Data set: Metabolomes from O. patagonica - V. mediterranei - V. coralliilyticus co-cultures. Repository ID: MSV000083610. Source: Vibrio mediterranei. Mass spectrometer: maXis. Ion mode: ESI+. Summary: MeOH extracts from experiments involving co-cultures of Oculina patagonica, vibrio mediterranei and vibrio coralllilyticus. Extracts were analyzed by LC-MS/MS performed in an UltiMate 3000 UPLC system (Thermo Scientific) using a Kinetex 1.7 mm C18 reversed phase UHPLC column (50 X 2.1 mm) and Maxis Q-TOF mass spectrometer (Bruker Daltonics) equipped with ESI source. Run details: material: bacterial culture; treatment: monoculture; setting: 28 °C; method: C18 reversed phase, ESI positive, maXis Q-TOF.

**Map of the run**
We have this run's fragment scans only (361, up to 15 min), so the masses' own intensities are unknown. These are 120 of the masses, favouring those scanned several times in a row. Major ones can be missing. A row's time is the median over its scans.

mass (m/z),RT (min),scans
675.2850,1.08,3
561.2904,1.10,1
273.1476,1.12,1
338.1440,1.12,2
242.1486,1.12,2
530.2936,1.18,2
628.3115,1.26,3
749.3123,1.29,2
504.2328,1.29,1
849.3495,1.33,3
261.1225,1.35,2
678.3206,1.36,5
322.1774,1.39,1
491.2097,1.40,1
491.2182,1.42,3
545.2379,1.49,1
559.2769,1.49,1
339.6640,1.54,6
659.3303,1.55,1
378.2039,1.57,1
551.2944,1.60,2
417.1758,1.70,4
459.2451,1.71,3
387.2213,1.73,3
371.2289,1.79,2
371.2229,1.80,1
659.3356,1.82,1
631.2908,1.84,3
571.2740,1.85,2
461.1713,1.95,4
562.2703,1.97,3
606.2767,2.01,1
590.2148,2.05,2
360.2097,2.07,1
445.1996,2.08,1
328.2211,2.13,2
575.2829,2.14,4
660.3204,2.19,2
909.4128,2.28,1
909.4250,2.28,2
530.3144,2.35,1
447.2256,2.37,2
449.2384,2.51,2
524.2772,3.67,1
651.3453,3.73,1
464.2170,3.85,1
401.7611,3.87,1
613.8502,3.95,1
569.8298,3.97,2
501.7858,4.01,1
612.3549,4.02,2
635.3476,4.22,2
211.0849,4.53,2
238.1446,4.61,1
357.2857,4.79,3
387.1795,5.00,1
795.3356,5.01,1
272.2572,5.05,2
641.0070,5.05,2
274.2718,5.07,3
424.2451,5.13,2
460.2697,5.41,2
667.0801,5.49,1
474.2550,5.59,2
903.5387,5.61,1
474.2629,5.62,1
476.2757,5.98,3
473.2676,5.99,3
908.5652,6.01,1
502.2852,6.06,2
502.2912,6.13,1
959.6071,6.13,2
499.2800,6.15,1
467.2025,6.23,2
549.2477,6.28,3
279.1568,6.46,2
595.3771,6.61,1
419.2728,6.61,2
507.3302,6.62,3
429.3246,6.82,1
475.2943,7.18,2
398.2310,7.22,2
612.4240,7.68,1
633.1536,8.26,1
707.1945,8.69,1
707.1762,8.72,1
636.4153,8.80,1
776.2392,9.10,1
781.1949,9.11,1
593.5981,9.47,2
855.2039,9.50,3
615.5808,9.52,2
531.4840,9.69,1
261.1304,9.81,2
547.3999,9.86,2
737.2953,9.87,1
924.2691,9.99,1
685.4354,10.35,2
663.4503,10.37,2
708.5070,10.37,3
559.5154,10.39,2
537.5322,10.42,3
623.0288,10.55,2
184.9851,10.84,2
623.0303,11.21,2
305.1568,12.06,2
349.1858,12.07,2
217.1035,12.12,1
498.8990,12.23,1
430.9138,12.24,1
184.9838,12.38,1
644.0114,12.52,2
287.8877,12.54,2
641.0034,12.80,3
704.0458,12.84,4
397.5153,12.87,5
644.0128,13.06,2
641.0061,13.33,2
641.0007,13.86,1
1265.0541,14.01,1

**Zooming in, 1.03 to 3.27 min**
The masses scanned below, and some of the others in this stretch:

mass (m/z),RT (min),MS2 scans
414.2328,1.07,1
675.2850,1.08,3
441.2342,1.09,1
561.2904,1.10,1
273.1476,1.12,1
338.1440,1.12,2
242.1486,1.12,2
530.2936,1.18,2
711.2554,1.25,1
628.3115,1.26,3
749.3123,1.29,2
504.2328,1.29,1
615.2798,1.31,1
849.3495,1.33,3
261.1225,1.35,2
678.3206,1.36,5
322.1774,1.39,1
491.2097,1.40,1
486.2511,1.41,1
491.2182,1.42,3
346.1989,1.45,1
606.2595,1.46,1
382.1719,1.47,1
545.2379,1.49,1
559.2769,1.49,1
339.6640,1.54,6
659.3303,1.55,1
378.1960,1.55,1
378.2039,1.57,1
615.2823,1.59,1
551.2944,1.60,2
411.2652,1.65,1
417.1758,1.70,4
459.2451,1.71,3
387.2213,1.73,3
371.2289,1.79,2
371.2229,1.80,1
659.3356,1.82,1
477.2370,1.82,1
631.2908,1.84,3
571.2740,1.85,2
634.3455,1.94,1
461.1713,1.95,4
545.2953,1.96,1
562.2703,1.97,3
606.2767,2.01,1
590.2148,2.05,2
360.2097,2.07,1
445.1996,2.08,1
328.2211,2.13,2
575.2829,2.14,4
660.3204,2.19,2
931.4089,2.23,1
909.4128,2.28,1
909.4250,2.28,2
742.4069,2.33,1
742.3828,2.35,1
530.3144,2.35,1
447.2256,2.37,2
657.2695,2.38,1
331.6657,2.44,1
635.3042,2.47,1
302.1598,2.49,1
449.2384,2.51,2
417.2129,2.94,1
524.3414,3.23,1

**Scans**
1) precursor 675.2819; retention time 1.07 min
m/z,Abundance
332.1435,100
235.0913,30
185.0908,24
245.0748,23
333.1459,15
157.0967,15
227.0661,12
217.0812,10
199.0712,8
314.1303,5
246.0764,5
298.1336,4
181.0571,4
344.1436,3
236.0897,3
Ion formula C27H43N6O14+; adduct and structure open. Likely class: Polypeptides.
Peaks: 217.0812 C8H13N2O5+; 157.0967 C7H13N2O2+

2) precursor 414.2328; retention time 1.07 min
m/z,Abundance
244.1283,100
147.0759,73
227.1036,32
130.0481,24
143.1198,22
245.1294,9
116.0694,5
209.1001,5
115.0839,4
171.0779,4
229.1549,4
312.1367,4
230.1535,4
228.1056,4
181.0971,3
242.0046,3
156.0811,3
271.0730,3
Ion C18H32N5O6+, likely [M+H]+ of C18H31N5O6; structure open. Likely class: Polypeptides.
Peaks: 244.1283 C10H18N3O4+; 227.1036 C10H15N2O4+; 147.0759 C5H11N2O3+
Ranked candidates for C18H31N5O6 [M+H]+: CCC(C)C(NC(=O)CN)C(=O)N1CCCC1C(=O)NC(CCC(N)=O)C(=O)O (in silico), p=0.11; CC(C)CC(NC(=O)CN)C(=O)N1CCCC1C(=O)NC(CCC(N)=O)C(=O)O (in silico), p=0.05; not listed, p=0.84

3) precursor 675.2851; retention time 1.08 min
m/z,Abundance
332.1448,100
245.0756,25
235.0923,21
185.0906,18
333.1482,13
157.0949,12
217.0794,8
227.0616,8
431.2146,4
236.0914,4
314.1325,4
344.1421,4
Ion C27H43N6O14+, likely [M+H]+ of C27H42N6O14; structure open. Likely class: Polypeptides.

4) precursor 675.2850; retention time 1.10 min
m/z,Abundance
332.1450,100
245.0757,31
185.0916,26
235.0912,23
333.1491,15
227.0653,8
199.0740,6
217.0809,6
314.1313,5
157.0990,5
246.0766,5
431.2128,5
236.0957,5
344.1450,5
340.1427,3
Ion C27H43N6O14+, likely [M+H]+ of C27H42N6O14; structure open. Likely class: Polypeptides.
Peaks: 227.0653 C9H11N2O5+; 185.0916 C8H13N2O3+

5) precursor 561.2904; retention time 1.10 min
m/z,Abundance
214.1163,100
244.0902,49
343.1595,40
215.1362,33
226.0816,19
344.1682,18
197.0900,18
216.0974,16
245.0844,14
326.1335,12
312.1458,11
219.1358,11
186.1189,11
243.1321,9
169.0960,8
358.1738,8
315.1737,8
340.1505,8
Ion C23H41N6O10+, likely [M+H]+ of C23H40N6O10; structure open. Likely class: Carboxylic acids and derivatives.
Peaks: 340.1505 C15H22N3O6+; 312.1458 C15H22NO6+; 226.0816 C9H12N3O4+; 216.0974 C8H14N3O4+
Ranked candidates for C23H40N6O10 [M+H]+: CCC(C)C(NC(=O)C(CCC(=O)O)NC(=O)C(CC(N)=O)NC(=O)C(N)C(C)C)C(=O)NC(CO)C(=O)O (in silico), p=0.15; not listed, p=0.85

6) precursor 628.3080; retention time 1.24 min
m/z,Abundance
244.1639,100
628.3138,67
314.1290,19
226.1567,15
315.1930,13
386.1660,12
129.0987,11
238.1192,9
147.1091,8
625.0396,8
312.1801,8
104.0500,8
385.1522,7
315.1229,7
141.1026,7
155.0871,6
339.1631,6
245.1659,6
Ion C27H46N7O8S+, likely [M+H]+ of C27H45N7O8S; structure open. Likely class: Polypeptides. This scan alone may not settle the call.
Peaks: 238.1192 C11H16N3O3+; 141.1026 C7H13N2O+; 104.0500 C7H6N+
Ranked candidates for C27H45N7O8S [M+H]+: CSCCC(NC(=O)C(C)NC(=O)C1CCC(=O)N1)C(=O)NC(C)C(=O)N1CCCC1C(=O)NC(CCCCN)C(=O)O (in silico), p=0.16; not listed, p=0.84

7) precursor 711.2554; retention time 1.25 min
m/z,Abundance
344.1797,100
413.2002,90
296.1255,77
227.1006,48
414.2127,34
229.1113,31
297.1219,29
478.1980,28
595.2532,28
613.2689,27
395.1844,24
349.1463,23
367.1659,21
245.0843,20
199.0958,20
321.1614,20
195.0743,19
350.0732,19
Formula candidates: C27H43N4O18+, score 0.10.

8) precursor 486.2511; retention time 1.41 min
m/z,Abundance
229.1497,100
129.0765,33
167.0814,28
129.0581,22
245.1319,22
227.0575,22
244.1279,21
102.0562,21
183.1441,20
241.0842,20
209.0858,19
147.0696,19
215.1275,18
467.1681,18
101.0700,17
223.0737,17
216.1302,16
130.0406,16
Best ion formula, uncertain: C21H36N5O8+. This scan alone may not settle the call.
Peaks: 244.1279 C10H18N3O4+; 227.0575 C11H7N4O2+; 167.0814 C8H11N2O2+; 130.0406 C7H4N3+; 129.0765 C4H9N4O+; 102.0562 C4H8NO2+

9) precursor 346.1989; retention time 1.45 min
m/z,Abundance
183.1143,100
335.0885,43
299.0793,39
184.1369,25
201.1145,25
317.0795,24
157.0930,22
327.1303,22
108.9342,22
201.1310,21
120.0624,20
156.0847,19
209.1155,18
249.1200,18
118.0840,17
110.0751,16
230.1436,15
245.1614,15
Best ion formula, uncertain: C15H28N3O6+. This scan alone may not settle the call. Much of the strong signal is not assigned to this ion.

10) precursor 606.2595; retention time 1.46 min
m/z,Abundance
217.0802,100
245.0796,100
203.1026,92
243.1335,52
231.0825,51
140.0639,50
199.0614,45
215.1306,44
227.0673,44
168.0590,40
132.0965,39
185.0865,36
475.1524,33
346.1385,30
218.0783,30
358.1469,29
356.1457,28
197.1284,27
Ion C24H40N5O13+, likely [M+H]+ of C24H39N5O13; structure open. This scan alone may not settle the call.
Peaks: 475.1524 C19H27N2O12+; 356.1457 C15H22N3O7+; 346.1385 C12H20N5O7+; 243.1335 C11H19N2O4+; 227.0673 C9H11N2O5+; 218.0783 C7H12N3O5+; 203.1026 C8H15N2O4+; 197.1284 C10H17N2O2+

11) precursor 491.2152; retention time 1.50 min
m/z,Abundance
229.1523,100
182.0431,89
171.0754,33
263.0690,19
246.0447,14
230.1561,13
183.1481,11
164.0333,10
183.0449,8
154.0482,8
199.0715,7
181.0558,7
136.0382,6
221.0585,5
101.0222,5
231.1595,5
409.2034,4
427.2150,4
Ion C20H35N4O8S+, likely [M+H]+ of C20H34N4O8S; structure open. Likely class: Polypeptides.
Peaks: 246.0447 C9H12NO5S+; 199.0715 C8H11N2O4+; 183.1481 C10H19N2O+; 171.0754 C7H11N2O3+

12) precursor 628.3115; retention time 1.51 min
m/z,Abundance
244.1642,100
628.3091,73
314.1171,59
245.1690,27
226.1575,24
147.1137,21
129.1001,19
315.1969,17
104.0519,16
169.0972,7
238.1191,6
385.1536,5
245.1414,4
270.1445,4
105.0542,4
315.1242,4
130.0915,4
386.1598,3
Ion C27H46N7O8S+, likely [M+H]+ of C27H45N7O8S; structure open. Likely class: Polypeptides.
Peaks: 628.3091 C27H46N7O8S+ (precursor); 238.1191 C11H16N3O3+; 226.1575 C16H20N+; 169.0972 C8H13N2O2+; 147.1137 C6H15N2O2+; 104.0519 C4H10NS+
Ranked candidates for C27H45N7O8S [M+H]+: CSCCC(NC(=O)C(C)NC(=O)C1CCC(=O)N1)C(=O)NC(C)C(=O)N1CCCC1C(=O)NC(CCCCN)C(=O)O (in silico), p=0.20; not listed, p=0.80

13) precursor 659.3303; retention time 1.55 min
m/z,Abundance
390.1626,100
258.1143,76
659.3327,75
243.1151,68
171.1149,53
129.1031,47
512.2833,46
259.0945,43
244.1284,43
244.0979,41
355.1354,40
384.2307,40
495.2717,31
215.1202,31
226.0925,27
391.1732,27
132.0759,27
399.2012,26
Best ion formula, uncertain: C27H47N8O11+. This scan alone may not settle the call.
Peaks: 659.3327 C27H47N8O11+ (precursor); 390.1626 C14H24N5O8+; 384.2307 C22H30N3O3+; 244.1284 C10H18N3O4+; 244.0979 C14H14NO3+; 132.0759 C4H10N3O2+; 129.1031 C6H13N2O+

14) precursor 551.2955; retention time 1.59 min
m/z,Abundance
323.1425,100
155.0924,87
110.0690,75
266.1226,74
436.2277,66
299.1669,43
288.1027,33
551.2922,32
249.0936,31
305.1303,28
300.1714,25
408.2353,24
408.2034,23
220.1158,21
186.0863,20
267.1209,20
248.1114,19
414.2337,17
Ion C24H39N8O7+, likely [M+H]+ of C24H38N8O7; structure open. Likely class: Polypeptides.
Peaks: 551.2922 C24H39N8O7+ (precursor); 436.2277 C19H30N7O5+; 414.2337 C18H32N5O6+; 323.1425 C8H19N8O6+; 305.1303 C8H17N8O5+; 300.1714 C17H22N3O2+; 288.1027 C19H14NO2+; 249.0936 C6H13N6O5+; 155.0924 C6H11N4O+
Ranked candidates for C24H38N8O7 [M+H]+: CCC(C)C(NC(=O)CNC(=O)C(CCC(N)=O)NC(=O)C(N)Cc1cnc[nH]1)C(=O)N1CCCC1C(=O)O (in silico), p=0.07; CC(C)CC(NC(=O)CNC(=O)C(CCC(N)=O)NC(=O)C(N)Cc1cnc[nH]1)C(=O)N1CCCC1C(=O)O (in silico), p=0.05; not listed, p=0.88

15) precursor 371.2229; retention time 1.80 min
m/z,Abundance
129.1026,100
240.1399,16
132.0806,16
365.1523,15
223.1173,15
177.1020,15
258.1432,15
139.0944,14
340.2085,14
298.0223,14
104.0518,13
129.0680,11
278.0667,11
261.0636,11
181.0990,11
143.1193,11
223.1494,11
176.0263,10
Low-mass fragments fit 143.1193 C7H15N2O+, 132.0806 C9H10N+.

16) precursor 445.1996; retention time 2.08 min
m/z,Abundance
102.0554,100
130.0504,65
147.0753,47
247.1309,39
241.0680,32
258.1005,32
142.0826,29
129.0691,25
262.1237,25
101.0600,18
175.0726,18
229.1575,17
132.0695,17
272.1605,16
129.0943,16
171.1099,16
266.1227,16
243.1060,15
Formula candidates: C20H33N2O7S+, score 0.11. Low-mass fragments fit 147.0753 C5H11N2O3+, 130.0504 C5H8NO3+, 102.0554 C4H8NO2+.

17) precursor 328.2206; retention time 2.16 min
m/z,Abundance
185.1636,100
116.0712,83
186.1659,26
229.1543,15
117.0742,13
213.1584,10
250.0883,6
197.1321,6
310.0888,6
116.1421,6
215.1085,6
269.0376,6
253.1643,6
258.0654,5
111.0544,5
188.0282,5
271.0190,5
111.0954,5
Best ion formula, uncertain: C16H30N3O4+. Likely class: Carboxylic acids and derivatives.
Peaks: 229.1543 C11H21N2O3+ loss of C5H9NO; 213.1584 C11H21N2O2+; 197.1321 C15H17+; 185.1636 C10H21N2O+; 116.0712 C5H10NO2+; 111.0544 C5H7N2O+
Ranked candidates for C16H29N3O4 [M+H]+: Ile-Val-Pro, CCC(C)C(N)C(=O)NC(C(=O)N1CCCC1C(=O)O)C(C)C, p=0.21; Val-Ile-Pro, CCC(C)C(NC(=O)C(N)C(C)C)C(=O)N1CCCC1C(=O)O, p=0.15; Leu-Val-Pro, CC(C)CC(N)C(=O)NC(C(=O)N1CCCC1C(=O)O)C(C)C, p=0.10; Val-Leu-Pro, CC(C)CC(NC(=O)C(N)C(C)C)C(=O)N1CCCC1C(=O)O, p=0.08; not listed, p=0.46

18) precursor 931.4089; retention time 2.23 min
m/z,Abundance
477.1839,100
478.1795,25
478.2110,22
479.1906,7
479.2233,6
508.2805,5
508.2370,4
Best ion formula, uncertain: C40H60N8NaO16+. Another ion of the same compound would help confirm this.

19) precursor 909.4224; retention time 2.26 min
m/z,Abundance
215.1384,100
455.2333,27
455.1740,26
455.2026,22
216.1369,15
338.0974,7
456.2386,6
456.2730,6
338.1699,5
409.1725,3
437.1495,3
Best ion formula, uncertain: C40H61N8O16+. This scan alone may not settle the call.
Ranked candidates for C20H30N4O8 [2M+H]+: CC(C)C(NC(=O)C1CCCN1C(=O)C(CCC(=O)O)NC(=O)C1CCC(=O)N1)C(=O)O (in silico), p=0.12; not listed, p=0.88

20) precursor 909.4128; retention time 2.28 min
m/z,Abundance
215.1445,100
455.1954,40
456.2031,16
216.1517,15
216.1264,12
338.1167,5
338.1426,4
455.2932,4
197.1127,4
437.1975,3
Best ion formula, uncertain: C40H61N8O16+. This scan alone may not settle the call.
Peaks: 215.1445 C15H19O+
Ranked candidates for C20H30N4O8 [2M+H]+: CC(C)C(NC(=O)C1CCCN1C(=O)C(CCC(=O)O)NC(=O)C1CCC(=O)N1)C(=O)O (in silico), p=0.12; not listed, p=0.88

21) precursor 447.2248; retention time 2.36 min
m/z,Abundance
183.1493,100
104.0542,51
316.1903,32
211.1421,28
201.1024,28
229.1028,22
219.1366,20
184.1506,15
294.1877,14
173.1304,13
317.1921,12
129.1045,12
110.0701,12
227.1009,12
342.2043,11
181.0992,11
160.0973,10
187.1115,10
Ion C19H35N4O6S+, likely [M+H]+ of C19H34N4O6S; structure open. This scan alone may not settle the call.
Peaks: 294.1877 C17H28NOS+; 211.1421 C6H19N4O4+; 201.1024 C12H13N2O+; 187.1115 C13H15O+; 183.1493 C10H19N2O+; 181.0992 C6H17N2O2S+; 160.0973 C7H14NO3+; 110.0701 C5H8N3+; 104.0542 C4H10NS+

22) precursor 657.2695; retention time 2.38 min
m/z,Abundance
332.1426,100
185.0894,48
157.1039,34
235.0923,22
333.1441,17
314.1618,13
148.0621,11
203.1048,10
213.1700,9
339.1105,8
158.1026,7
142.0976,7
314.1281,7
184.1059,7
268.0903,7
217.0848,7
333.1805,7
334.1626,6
Ion C27H41N6O13+, likely [M+H]+ of C27H40N6O13; structure open. This scan alone may not settle the call.
Peaks: 314.1281 C20H16N3O+; 268.0903 C6H14N5O7+; 213.1700 C10H21N4O+; 203.1048 C9H11N6+; 158.1026 C5H12N5O+; 148.0621 C6H6N5+; 142.0976 C6H12N3O+
Ranked candidates for C27H40N6O13 [M+H]+: CC(C)C(NC(=O)C(CC(=O)O)NC(=O)C1CCC(=O)N1)C(=O)N1CCCC1C(=O)NC(CO)C(=O)NC(CCC(=O)O)C(=O)O (in silico), p=0.18; not listed, p=0.82

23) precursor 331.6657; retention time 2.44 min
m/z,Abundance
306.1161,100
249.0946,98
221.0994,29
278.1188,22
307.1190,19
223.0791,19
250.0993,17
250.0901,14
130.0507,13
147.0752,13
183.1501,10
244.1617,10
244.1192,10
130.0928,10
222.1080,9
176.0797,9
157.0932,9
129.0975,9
No confident match or formula.

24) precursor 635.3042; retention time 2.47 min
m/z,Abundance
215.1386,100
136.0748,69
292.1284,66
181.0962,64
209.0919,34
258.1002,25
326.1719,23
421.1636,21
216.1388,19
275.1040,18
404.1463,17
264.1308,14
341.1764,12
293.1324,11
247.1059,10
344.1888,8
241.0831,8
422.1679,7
Ion C29H43N6O10+, likely [M+H]+ of C29H42N6O10; structure open. Likely class: Carboxylic acids and derivatives.
Peaks: 421.1636 C20H25N2O8+; 404.1463 C19H22N3O7+; 326.1719 C15H24N3O5+; 292.1284 C14H18N3O4+; 264.1308 C8H18N5O5+; 216.1388 C14H18NO+; 215.1386 C10H19N2O3+; 209.0919 C10H13N2O3+; 136.0748 C8H10NO+
Ranked candidates for C29H42N6O10 [M+H]+: CC(C)C(NC(=O)C1CCCN1C(=O)C(CCC(=O)O)NC(=O)C(CCC(N)=O)NC(=O)C(N)Cc1ccc(O)cc1)C(=O)O (in silico), p=0.21; not listed, p=0.79

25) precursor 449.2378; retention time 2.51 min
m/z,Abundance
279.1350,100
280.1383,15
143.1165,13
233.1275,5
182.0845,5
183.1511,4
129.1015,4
Ion C22H33N4O6+, likely [M+H]+ of C22H32N4O6; structure open. Likely class: Polypeptides.
Peaks: 279.1350 C14H19N2O4+; 233.1275 C13H17N2O2+
Ranked candidates for C22H32N4O6 [M+H]+: CCC(C)C(NC(=O)CN)C(=O)N1CCCC1C(=O)NC(Cc1ccc(O)cc1)C(=O)O (in silico), p=0.17; CC(N)C(=O)NC(C(=O)N1CCCC1C(=O)NC(Cc1ccc(O)cc1)C(=O)O)C(C)C (in silico), p=0.03; CC(C)CC(NC(=O)CN)C(=O)N1CCCC1C(=O)NC(Cc1ccc(O)cc1)C(=O)O (in silico), p=0.03; not listed, p=0.77

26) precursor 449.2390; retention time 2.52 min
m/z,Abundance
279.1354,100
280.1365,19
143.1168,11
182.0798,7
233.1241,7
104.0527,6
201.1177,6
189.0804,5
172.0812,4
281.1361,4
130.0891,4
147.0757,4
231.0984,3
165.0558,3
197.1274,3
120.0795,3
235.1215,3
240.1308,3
Ion C22H33N4O6+, likely [M+H]+ of C22H32N4O6; structure open. Likely class: Polypeptides.
Peaks: 279.1354 C14H19N2O4+; 233.1241 C8H17N4O4+; 143.1168 C7H15N2O+
Ranked candidates for C22H32N4O6 [M+H]+: CCC(C)C(NC(=O)CN)C(=O)N1CCCC1C(=O)NC(Cc1ccc(O)cc1)C(=O)O (in silico), p=0.17; CC(N)C(=O)NC(C(=O)N1CCCC1C(=O)NC(Cc1ccc(O)cc1)C(=O)O)C(C)C (in silico), p=0.03; CC(C)CC(NC(=O)CN)C(=O)N1CCCC1C(=O)NC(Cc1ccc(O)cc1)C(=O)O (in silico), p=0.03; not listed, p=0.77

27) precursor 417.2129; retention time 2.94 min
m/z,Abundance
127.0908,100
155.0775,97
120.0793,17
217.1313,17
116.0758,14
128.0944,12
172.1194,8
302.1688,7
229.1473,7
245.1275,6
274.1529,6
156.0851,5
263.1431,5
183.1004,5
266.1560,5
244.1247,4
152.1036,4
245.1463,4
Ion C21H29N4O5+, likely [M+H]+ of C21H28N4O5; structure open. Likely class: Polypeptides.
Peaks: 302.1688 C13H24N3O5+; 266.1560 C18H20NO+; 263.1431 C19H19O+; 245.1275 C14H17N2O2+; 152.1036 C4H14N3O3+
Ranked candidates for C21H28N4O5 [M+H]+: NCC(=O)N1CCCC1C(=O)NC(Cc1ccccc1)C(=O)N1CCCC1C(=O)O (in silico), p=0.18; not listed, p=0.82

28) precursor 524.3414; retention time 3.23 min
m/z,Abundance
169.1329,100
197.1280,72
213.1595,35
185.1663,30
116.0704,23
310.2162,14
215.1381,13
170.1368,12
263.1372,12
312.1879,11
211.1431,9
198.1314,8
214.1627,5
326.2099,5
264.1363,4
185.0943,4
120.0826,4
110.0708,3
Ion C26H46N5O6+, likely [M+H]+ of C26H45N5O6; structure open. Likely class: Polypeptides.
Peaks: 326.2099 C16H28N3O4+; 312.1879 C10H26N5O6+; 215.1381 C10H19N2O3+; 213.1595 C11H21N2O2+; 197.1280 C10H17N2O2+; 185.1663 C10H21N2O+; 169.1329 C9H17N2O+; 116.0704 C5H10NO2+
Ranked candidates for C26H45N5O6 [M+H]+: CC(C)CC(NC(=O)C(N)C(C)C)C(=O)N1CCCC1C(=O)NC(C(=O)N1CCCC1C(=O)O)C(C)C, p=0.45; CCC(C)C(NC(=O)C(N)C(C)C)C(=O)N1CCCC1C(=O)NC(C(=O)N1CCCC1C(=O)O)C(C)C (in silico), p=0.05; not listed, p=0.50

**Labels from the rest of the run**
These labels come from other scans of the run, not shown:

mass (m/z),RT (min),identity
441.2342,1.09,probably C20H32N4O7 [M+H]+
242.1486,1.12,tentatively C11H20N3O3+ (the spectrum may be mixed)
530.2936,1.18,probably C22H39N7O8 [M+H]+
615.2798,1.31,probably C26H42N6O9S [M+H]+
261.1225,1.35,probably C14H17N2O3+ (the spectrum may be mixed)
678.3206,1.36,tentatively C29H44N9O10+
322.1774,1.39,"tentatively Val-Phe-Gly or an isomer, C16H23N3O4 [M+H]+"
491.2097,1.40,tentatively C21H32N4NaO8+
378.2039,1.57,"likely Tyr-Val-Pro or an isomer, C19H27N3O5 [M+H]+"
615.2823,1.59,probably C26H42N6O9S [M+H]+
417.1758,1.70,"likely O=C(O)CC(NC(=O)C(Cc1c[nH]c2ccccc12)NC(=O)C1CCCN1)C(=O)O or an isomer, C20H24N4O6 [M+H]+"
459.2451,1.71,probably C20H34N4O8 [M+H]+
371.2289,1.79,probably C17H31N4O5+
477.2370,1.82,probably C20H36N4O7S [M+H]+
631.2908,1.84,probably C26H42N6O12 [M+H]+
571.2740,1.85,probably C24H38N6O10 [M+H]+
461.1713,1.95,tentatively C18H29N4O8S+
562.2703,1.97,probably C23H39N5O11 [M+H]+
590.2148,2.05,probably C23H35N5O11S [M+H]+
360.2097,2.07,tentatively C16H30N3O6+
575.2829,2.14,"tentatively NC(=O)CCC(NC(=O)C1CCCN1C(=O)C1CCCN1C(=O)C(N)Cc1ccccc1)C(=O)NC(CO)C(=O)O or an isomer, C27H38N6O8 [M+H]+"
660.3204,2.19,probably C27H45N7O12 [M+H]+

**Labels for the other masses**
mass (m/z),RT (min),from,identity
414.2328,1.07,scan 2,probably C18H31N5O6 [M+H]+
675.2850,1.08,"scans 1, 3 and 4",probably C27H42N6O14 [M+H]+
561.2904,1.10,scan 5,probably C23H40N6O10 [M+H]+
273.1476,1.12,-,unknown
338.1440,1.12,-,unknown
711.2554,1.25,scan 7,unknown
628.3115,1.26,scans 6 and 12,probably C27H45N7O8S [M+H]+
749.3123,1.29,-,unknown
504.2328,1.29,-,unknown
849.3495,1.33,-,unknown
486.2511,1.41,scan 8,tentatively C21H36N5O8+
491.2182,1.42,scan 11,probably C20H34N4O8S [M+H]+
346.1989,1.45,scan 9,tentatively C15H28N3O6+ (the spectrum may be mixed)
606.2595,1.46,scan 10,probably C24H39N5O13 [M+H]+
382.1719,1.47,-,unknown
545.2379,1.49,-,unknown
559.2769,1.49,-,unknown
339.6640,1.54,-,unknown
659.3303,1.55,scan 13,tentatively C27H47N8O11+
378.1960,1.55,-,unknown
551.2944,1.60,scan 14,probably C24H38N8O7 [M+H]+
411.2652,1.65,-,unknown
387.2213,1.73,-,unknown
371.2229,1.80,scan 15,unknown
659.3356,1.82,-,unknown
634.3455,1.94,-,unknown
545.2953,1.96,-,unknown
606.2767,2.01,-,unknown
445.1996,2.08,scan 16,unknown
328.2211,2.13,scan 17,tentatively C16H30N3O4+
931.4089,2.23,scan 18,tentatively C40H60N8NaO16+
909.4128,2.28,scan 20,tentatively C40H61N8O16+
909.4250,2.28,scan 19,tentatively C40H61N8O16+
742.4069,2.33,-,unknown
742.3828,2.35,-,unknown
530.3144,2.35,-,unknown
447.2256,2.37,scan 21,probably C19H34N4O6S [M+H]+
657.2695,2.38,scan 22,probably C27H40N6O13 [M+H]+
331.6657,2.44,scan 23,unknown
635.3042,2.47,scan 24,probably C29H42N6O10 [M+H]+
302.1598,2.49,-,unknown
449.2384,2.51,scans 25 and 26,probably C22H32N4O6 [M+H]+
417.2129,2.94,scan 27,probably C21H28N4O5 [M+H]+
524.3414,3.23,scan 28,probably C26H45N5O6 [M+H]+